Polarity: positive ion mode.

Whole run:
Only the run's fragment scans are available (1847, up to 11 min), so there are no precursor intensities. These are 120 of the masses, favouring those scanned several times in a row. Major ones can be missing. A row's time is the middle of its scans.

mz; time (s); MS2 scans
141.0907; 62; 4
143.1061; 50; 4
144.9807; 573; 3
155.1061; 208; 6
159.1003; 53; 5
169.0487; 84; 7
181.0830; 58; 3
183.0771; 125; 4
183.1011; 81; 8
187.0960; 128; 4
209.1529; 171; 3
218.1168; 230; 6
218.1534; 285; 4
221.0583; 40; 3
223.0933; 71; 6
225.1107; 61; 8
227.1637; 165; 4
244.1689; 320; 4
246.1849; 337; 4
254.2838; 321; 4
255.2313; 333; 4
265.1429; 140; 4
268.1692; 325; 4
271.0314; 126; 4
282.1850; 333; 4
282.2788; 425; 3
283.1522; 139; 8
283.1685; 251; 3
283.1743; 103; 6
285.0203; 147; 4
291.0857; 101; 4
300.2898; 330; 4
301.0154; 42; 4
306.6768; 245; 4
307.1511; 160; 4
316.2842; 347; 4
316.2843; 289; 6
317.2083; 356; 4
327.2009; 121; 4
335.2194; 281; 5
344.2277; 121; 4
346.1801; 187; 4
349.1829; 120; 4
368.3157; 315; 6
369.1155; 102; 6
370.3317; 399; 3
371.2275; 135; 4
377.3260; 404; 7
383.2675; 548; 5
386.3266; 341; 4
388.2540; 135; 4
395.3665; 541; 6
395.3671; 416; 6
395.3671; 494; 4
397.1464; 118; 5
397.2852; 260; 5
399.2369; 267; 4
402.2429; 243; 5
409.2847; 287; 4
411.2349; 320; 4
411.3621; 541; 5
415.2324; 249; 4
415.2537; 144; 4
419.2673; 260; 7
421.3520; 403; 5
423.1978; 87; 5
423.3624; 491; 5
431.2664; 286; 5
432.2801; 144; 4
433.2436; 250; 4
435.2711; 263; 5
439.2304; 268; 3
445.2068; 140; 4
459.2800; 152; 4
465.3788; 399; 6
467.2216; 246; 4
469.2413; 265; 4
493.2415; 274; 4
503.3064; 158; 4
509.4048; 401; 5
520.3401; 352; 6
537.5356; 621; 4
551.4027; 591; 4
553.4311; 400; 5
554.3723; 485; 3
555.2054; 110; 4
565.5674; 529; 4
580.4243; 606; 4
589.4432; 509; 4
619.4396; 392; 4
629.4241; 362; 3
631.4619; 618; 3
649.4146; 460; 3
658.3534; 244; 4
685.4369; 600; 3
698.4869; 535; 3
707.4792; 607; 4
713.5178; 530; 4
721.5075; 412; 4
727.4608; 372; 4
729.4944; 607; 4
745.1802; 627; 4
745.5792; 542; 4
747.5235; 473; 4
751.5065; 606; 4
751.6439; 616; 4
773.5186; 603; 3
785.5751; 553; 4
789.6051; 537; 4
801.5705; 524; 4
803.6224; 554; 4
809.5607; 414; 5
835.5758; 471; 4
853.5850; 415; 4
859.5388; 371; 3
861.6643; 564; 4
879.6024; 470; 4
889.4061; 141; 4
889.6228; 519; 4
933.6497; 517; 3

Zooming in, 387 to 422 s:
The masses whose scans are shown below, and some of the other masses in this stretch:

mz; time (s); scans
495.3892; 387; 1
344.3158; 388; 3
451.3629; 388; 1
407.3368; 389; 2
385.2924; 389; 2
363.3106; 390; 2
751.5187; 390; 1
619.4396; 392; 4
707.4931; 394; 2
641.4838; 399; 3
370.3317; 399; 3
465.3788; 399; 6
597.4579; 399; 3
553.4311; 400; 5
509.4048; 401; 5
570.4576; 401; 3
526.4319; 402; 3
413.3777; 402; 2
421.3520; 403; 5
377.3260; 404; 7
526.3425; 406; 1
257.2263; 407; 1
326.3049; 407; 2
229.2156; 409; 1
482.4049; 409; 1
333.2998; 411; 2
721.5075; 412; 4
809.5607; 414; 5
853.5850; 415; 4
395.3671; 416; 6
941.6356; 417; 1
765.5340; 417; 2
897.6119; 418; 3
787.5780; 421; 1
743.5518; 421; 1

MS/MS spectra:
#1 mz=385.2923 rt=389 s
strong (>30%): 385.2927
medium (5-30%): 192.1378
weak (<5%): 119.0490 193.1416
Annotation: Tentative composition C20H42NaO5+. This scan alone may not settle the call.

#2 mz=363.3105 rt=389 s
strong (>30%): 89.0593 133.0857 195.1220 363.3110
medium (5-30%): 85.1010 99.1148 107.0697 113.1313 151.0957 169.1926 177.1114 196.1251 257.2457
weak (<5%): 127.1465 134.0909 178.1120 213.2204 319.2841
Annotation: Tentatively 3,6,9,12-Tetraoxatetracosan-1-ol, CCCCCCCCCCCCOCCOCCOCCOCCO or a related isomer (C20H42O5, [M+H]+). Likely class: Organooxygen compounds.
Assigned peaks:
- m/z 363.3110 C20H43O5+ precursor
- m/z 257.2457 C16H33O2+
- m/z 195.1220 C8H19O5+
- m/z 151.0957 C6H15O4+
- m/z 113.1313 C8H17+
- m/z 107.0697 C4H11O3+
- m/z 85.1010 C6H13+
Ranked candidates for C20H42O5 [M+H]+:
- 3,6,9,12-Tetraoxatetracosan-1-ol, CCCCCCCCCCCCOCCOCCOCCOCCO 41%
- something else 59%

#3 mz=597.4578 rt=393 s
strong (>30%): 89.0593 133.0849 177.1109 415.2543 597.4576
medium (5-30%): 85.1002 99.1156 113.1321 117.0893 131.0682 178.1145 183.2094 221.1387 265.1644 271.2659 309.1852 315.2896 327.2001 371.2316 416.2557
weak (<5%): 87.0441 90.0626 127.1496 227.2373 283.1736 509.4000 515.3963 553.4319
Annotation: Ion C31H65O10+, likely [M+H]+ of C31H64O10; structure open. Likely class: Organooxygen compounds.
Assigned peaks:
- m/z 597.4576 C31H65O10+ precursor
- m/z 327.2001 C14H31O8+
- m/z 315.2896 C19H39O3+
- m/z 283.1736 C12H27O7+
- m/z 265.1644 C12H25O6+
- m/z 183.2094 C13H27+
- m/z 177.1109 C8H17O4+
- m/z 133.0849 C6H13O3+
- m/z 113.1321 C8H17+
- m/z 99.1156 C7H15+
- m/z 89.0593 C4H9O2+
- m/z 87.0441 C4H7O2+
- m/z 85.1002 C6H13+
Ranked candidates for C31H64O10 [M+H]+:
- CCCCCCCCCCCCCOCCOCCOCCOCCOCCOCCOCCOCCOCCO 35%
- CCCCCCCCCCC(C)COCCOCCOCCOCCOCCOCCOCCOCCOCCO 4%
- CC(C)CCCCCCCCCCOCCOCCOCCOCCOCCOCCOCCOCCOCCO 4%
- CCCCCCCC(CCCCC)OCCOCCOCCOCCOCCOCCOCCOCCOCCO 3%
- something else 54%

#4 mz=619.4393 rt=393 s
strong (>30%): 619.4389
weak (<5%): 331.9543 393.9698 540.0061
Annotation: Tentative composition C31H64NaO10+. This ion alone may not settle the call.

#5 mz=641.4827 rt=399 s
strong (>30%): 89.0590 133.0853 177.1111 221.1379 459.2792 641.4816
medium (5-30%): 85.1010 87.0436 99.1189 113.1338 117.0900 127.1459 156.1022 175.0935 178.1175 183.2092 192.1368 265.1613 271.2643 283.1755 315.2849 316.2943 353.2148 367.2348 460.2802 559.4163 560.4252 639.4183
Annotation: Tentatively C13-Alcohol-10-ethoxylate, CCCCCCCCCCCCCOCCOCCOCCOCCOCCOCCOCCOCCOCCOCCO or a related isomer (C33H68O11, [M+H]+). Likely class: Organooxygen compounds.
Assigned peaks:
- m/z 641.4816 C33H69O11+ precursor
- m/z 559.4163 C31H59O8+
- m/z 459.2792 C20H43O11+
- m/z 353.2148 C16H33O8+
- m/z 221.1379 C10H21O5+
- m/z 183.2092 C13H27+
- m/z 177.1111 C8H17O4+
- m/z 133.0853 C6H13O3+
- m/z 117.0900 C6H13O2+
- m/z 89.0590 C4H9O2+
- m/z 87.0436 C4H7O2+
- m/z 85.1010 C6H13+
Ranked candidates for C33H68O11 [M+H]+:
- C13-Alcohol-10-ethoxylate, CCCCCCCCCCCCCOCCOCCOCCOCCOCCOCCOCCOCCOCCOCCO 34%
- CC(C)CCCCCCCCCCOCCOCCOCCOCCOCCOCCOCCOCCOCCOCCO 3%
- something else 63%

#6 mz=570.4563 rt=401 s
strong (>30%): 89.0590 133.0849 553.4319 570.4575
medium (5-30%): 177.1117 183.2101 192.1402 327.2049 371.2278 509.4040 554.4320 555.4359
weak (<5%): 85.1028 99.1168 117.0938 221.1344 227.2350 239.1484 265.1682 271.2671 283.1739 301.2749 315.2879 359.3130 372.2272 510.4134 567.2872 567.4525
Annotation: The ion is C29H64NO9+. This scan alone may not settle the call.
Assigned peaks:
- m/z 509.4040 C27H57O8+
- m/z 371.2278 C16H35O9+
- m/z 283.1739 C12H27O7+
- m/z 239.1484 C10H23O6+
- m/z 227.2350 C15H31O+
- m/z 183.2101 C13H27+
- m/z 177.1117 C8H17O4+
- m/z 133.0849 C6H13O3+
- m/z 99.1168 C7H15+
- m/z 89.0590 C4H9O2+
Ranked candidates for C29H60O9 [M+NH4]+:
- CCCCCCCCCCCCCOCCOCCOCCOCCOCCOCCOCCOCCO 19%
- something else 81%

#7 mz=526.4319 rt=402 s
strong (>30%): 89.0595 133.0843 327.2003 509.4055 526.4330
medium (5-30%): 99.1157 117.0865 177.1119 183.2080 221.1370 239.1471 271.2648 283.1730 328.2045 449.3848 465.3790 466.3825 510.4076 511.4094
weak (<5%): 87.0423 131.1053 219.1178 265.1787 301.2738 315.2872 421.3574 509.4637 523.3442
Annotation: Neutral losses: NH3 to 509.4055. Small ions: 99.1157 C7H15+, 89.0595 C4H9O2+. Possible markers: 89.0595 (polyethylene glycol unit).

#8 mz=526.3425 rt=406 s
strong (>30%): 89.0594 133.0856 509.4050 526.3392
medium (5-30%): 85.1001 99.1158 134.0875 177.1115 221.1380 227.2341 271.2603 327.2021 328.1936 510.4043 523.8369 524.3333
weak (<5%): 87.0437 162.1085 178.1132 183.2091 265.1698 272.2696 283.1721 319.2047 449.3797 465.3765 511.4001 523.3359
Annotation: Small ions: 133.0856 C6H13O3+, 99.1158 C7H15+, 89.0594 C4H9O2+, 87.0437 C4H7O2+, 85.1001 C6H13+. Possible markers: 133.0856 (polyethylene glycol unit), 89.0594 (polyethylene glycol unit).

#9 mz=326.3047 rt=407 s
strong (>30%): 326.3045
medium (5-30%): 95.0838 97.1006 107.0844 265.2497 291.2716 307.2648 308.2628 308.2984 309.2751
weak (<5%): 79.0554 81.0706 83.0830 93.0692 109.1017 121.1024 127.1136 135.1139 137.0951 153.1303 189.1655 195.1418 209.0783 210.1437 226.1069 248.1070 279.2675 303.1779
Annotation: The ion is C20H40NO2+.

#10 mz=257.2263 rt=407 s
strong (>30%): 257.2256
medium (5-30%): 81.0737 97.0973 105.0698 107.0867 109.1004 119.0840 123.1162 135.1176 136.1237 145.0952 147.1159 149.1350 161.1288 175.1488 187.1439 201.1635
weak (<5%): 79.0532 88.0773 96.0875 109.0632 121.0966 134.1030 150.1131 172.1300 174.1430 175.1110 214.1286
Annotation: Tentative composition C19H29+. This scan alone may not settle the call.

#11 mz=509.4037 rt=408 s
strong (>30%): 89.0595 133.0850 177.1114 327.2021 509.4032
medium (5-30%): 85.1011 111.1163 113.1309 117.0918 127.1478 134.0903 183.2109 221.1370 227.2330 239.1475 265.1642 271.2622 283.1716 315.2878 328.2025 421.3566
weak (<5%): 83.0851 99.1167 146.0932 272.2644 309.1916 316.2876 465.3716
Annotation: Ion C27H57O8+, likely [M+H]+ of C27H56O8; structure open.
Assigned peaks:
- m/z 509.4032 C27H57O8+ precursor
- m/z 315.2878 C19H39O3+
- m/z 271.2622 C17H35O2+
- m/z 265.1642 C12H25O6+
- m/z 239.1475 C10H23O6+
- m/z 183.2109 C13H27+
- m/z 127.1478 C9H19+
- m/z 111.1163 C8H15+
- m/z 99.1167 C7H15+
- m/z 85.1011 C6H13+
- m/z 83.0851 C6H11+
Ranked candidates for C27H56O8 [M+H]+:
- CCCCCCCCCCCCCOCCOCCOCCOCCOCCOCCOCCO 27%
- CC(C)CCCCCCCCCCOCCOCCOCCOCCOCCOCCOCCO 11%
- something else 62%

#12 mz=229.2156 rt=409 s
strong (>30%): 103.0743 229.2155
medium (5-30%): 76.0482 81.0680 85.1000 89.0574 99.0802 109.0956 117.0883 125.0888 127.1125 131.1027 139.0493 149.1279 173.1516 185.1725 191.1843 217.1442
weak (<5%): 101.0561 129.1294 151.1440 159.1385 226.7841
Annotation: Ion C14H29O2+, likely [M+H]+ of C14H28O2; structure open.

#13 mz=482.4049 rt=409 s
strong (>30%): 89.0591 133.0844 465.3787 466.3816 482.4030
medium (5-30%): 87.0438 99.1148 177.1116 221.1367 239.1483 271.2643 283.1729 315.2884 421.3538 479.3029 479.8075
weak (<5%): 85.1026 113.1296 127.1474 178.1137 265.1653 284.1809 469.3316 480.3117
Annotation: Ion C25H56NO7+, likely [M+NH4]+ of C25H52O7; structure open. Likely class: Organooxygen compounds.
Assigned peaks:
- m/z 465.3787 C25H53O7+
- m/z 283.1729 C12H27O7+
- m/z 239.1483 C10H23O6+
- m/z 127.1474 C9H19+
- m/z 87.0438 C4H7O2+
Ranked candidates for C25H52O7 [M+NH4]+:
- CCCCCCCCCCCCCOCCOCCOCCOCCOCCOCCO 33%
- CC(C)CCCCCCCCCCOCCOCCOCCOCCOCCOCCO 15%
- something else 52%

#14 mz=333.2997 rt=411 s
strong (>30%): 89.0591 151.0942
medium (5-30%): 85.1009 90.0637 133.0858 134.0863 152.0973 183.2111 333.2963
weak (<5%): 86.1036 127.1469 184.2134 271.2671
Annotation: Ion C19H41O4+, likely [M+H]+ of C19H40O4; structure open. This scan alone may not settle the call.
Assigned peaks:
- m/z 333.2963 C19H41O4+ precursor
- m/z 85.1009 C6H13+

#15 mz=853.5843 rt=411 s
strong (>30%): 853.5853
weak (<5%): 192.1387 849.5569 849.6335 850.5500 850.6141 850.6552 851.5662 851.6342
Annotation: Tentative composition C42H86NaO15+. This ion alone may not settle the call.

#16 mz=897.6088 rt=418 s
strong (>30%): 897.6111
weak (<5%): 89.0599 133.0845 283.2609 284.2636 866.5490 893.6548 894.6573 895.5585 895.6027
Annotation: Tentative composition C44H90NaO16+. This ion alone may not settle the call.

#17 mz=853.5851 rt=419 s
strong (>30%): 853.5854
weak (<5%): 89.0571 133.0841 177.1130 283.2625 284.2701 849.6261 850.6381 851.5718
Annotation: Tentative composition C42H86NaO15+. This ion alone may not settle the call.
Assigned peaks:
- m/z 853.5854 C42H86NaO15+ precursor
- m/z 283.2625 C18H35O2+

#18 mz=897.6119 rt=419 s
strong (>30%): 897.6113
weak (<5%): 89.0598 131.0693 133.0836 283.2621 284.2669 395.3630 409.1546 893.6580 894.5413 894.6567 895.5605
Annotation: Tentative composition C44H90NaO16+. This ion alone may not settle the call.

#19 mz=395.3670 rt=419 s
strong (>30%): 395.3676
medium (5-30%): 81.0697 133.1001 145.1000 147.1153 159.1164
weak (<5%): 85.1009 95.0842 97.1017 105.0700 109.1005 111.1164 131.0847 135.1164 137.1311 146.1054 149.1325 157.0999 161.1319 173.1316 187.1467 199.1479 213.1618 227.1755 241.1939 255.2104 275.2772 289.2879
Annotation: Tentative composition C29H47+. Likely class: Steroids and steroid derivatives.
Assigned peaks:
- m/z 395.3676 C29H47+ precursor
- m/z 289.2879 C21H37+
- m/z 255.2104 C19H27+
- m/z 241.1939 C18H25+
- m/z 199.1479 C15H19+
- m/z 187.1467 C14H19+
- m/z 173.1316 C13H17+
- m/z 161.1319 C12H17+
- m/z 159.1164 C12H15+
- m/z 157.0999 C12H13+
- m/z 149.1325 C11H17+
- m/z 147.1153 C11H15+
- m/z 145.1000 C11H13+
- m/z 137.1311 C10H17+
- m/z 135.1164 C10H15+
- m/z 133.1001 C10H13+
- m/z 131.0847 C10H11+
- m/z 111.1164 C8H15+
- m/z 109.1005 C8H13+
- m/z 105.0700 C8H9+
- m/z 97.1017 C7H13+
- m/z 95.0842 C7H11+
- m/z 85.1009 C6H13+
- m/z 81.0697 C6H9+
Ranked candidates:
- Ikshusterol, CCC(CCC(C)C1CCC2C3C(O)C=C4CC(O)CCC4(C)C3CCC12C)C(C)C as [M+H-2H2O]+ 19%
- Stigmast-4-ene-3,6-diol, CCC(CCC(C)C1CCC2C3CC(O)C4=CC(O)CCC4(C)C3CCC12C)C(C)C as [M+H-2H2O]+ 4%
- CCC(CCC(C)C1CCC2C3C=CC4=CC=CCC4(C)C3CCC12C)C(C)C as [M+H]+ 4%
- something else 73%

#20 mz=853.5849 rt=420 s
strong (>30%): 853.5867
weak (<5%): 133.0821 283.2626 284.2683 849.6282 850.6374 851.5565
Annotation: Tentative composition C42H86NaO15+. This ion alone may not settle the call.

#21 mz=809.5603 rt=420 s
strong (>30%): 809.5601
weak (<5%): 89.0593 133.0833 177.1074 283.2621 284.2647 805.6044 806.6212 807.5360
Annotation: Ion C40H82NaO14+, likely [M+Na]+ of C40H82O14; structure open. This ion alone may not settle the call.
Assigned peaks:
- m/z 809.5601 C40H82NaO14+ precursor
- m/z 283.2621 C18H35O2+
- m/z 89.0593 C4H9O2+

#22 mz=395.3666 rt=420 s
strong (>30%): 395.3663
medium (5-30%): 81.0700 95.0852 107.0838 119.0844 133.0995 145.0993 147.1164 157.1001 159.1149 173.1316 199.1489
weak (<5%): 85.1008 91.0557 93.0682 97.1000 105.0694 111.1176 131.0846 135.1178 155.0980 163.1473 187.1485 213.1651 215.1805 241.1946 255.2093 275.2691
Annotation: Tentative composition C29H47+. This scan alone may not settle the call.

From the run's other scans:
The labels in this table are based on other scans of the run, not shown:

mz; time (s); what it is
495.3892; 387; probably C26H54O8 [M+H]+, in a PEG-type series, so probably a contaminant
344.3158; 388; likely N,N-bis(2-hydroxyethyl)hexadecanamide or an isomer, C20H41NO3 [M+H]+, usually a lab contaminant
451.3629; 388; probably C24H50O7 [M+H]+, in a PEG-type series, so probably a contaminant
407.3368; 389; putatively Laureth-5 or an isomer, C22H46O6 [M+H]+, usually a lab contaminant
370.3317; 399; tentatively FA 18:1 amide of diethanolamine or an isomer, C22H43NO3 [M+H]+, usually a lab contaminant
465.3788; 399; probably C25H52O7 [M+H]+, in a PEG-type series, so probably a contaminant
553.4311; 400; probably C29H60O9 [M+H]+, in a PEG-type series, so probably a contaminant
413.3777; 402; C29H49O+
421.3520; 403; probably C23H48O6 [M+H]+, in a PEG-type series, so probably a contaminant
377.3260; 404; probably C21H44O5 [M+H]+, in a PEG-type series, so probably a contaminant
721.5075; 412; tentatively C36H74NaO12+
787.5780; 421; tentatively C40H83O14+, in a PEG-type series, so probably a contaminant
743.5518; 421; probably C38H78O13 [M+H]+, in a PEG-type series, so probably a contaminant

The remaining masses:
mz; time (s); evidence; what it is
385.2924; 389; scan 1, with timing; probably [M+Na]+ of the molecule that gives 363.3106 (tentatively 3,6,9,12-Tetraoxatetracosan-1-ol or an isomer), usually a lab contaminant
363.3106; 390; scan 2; tentatively 3,6,9,12-Tetraoxatetracosan-1-ol or an isomer, C20H42O5 [M+H]+, usually a lab contaminant
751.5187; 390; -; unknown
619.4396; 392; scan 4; tentatively C31H64NaO10+
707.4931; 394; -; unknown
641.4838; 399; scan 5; tentatively C13-Alcohol-10-ethoxylate or an isomer, C33H68O11 [M+H]+, usually a lab contaminant
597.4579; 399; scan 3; probably C31H64O10 [M+H]+, in a PEG-type series, so probably a contaminant
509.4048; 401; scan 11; probably C27H56O8 [M+H]+, in a PEG-type series, so probably a contaminant
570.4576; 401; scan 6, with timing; probably [M+NH4]+ of the molecule that gives 553.4311 (C29H60O9), in a PEG-type series, so probably a contaminant
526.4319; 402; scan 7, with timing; probably [M+NH4]+ of the molecule that gives 509.4048 (C27H56O8), in a PEG-type series, so probably a contaminant
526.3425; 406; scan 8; unknown
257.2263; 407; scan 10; tentatively C19H29+
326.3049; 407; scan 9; probably C20H40NO2+
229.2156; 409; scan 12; probably C14H28O2 [M+H]+
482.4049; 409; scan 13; probably C25H52O7 [M+NH4]+
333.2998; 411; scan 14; probably C19H40O4 [M+H]+, in a PEG-type series, so probably a contaminant
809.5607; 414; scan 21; probably C40H82O14 [M+Na]+
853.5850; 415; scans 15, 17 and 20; tentatively C42H86NaO15+
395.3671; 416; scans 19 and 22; tentatively C29H47+
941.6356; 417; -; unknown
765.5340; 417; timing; probably [M+Na]+ of the molecule that gives 743.5518 (C38H78O13), in a PEG-type series, so probably a contaminant
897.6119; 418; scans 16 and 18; tentatively C44H90NaO16+

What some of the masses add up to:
- At 390 s, 2 masses probably come from one molecule, tentatively 3,6,9,12-Tetraoxatetracosan-1-ol or an isomer (C20H42O5), usually a lab contaminant: 363.3106 [M+H]+ and 385.2924 [M+Na]+.
- At 400 s, 2 masses probably come from one molecule, C29H60O9, in a PEG-type series, so probably a contaminant: 553.4311 [M+H]+ and 570.4576 [M+NH4]+.
- At 401 s, 2 masses probably come from one molecule, C27H56O8, in a PEG-type series, so probably a contaminant: 509.4048 [M+H]+ and 526.4319 [M+NH4]+.
- At 421 s, 2 masses probably come from one molecule, C38H78O13, in a PEG-type series, so probably a contaminant: 743.5518 [M+H]+ and 765.5340 [M+Na]+.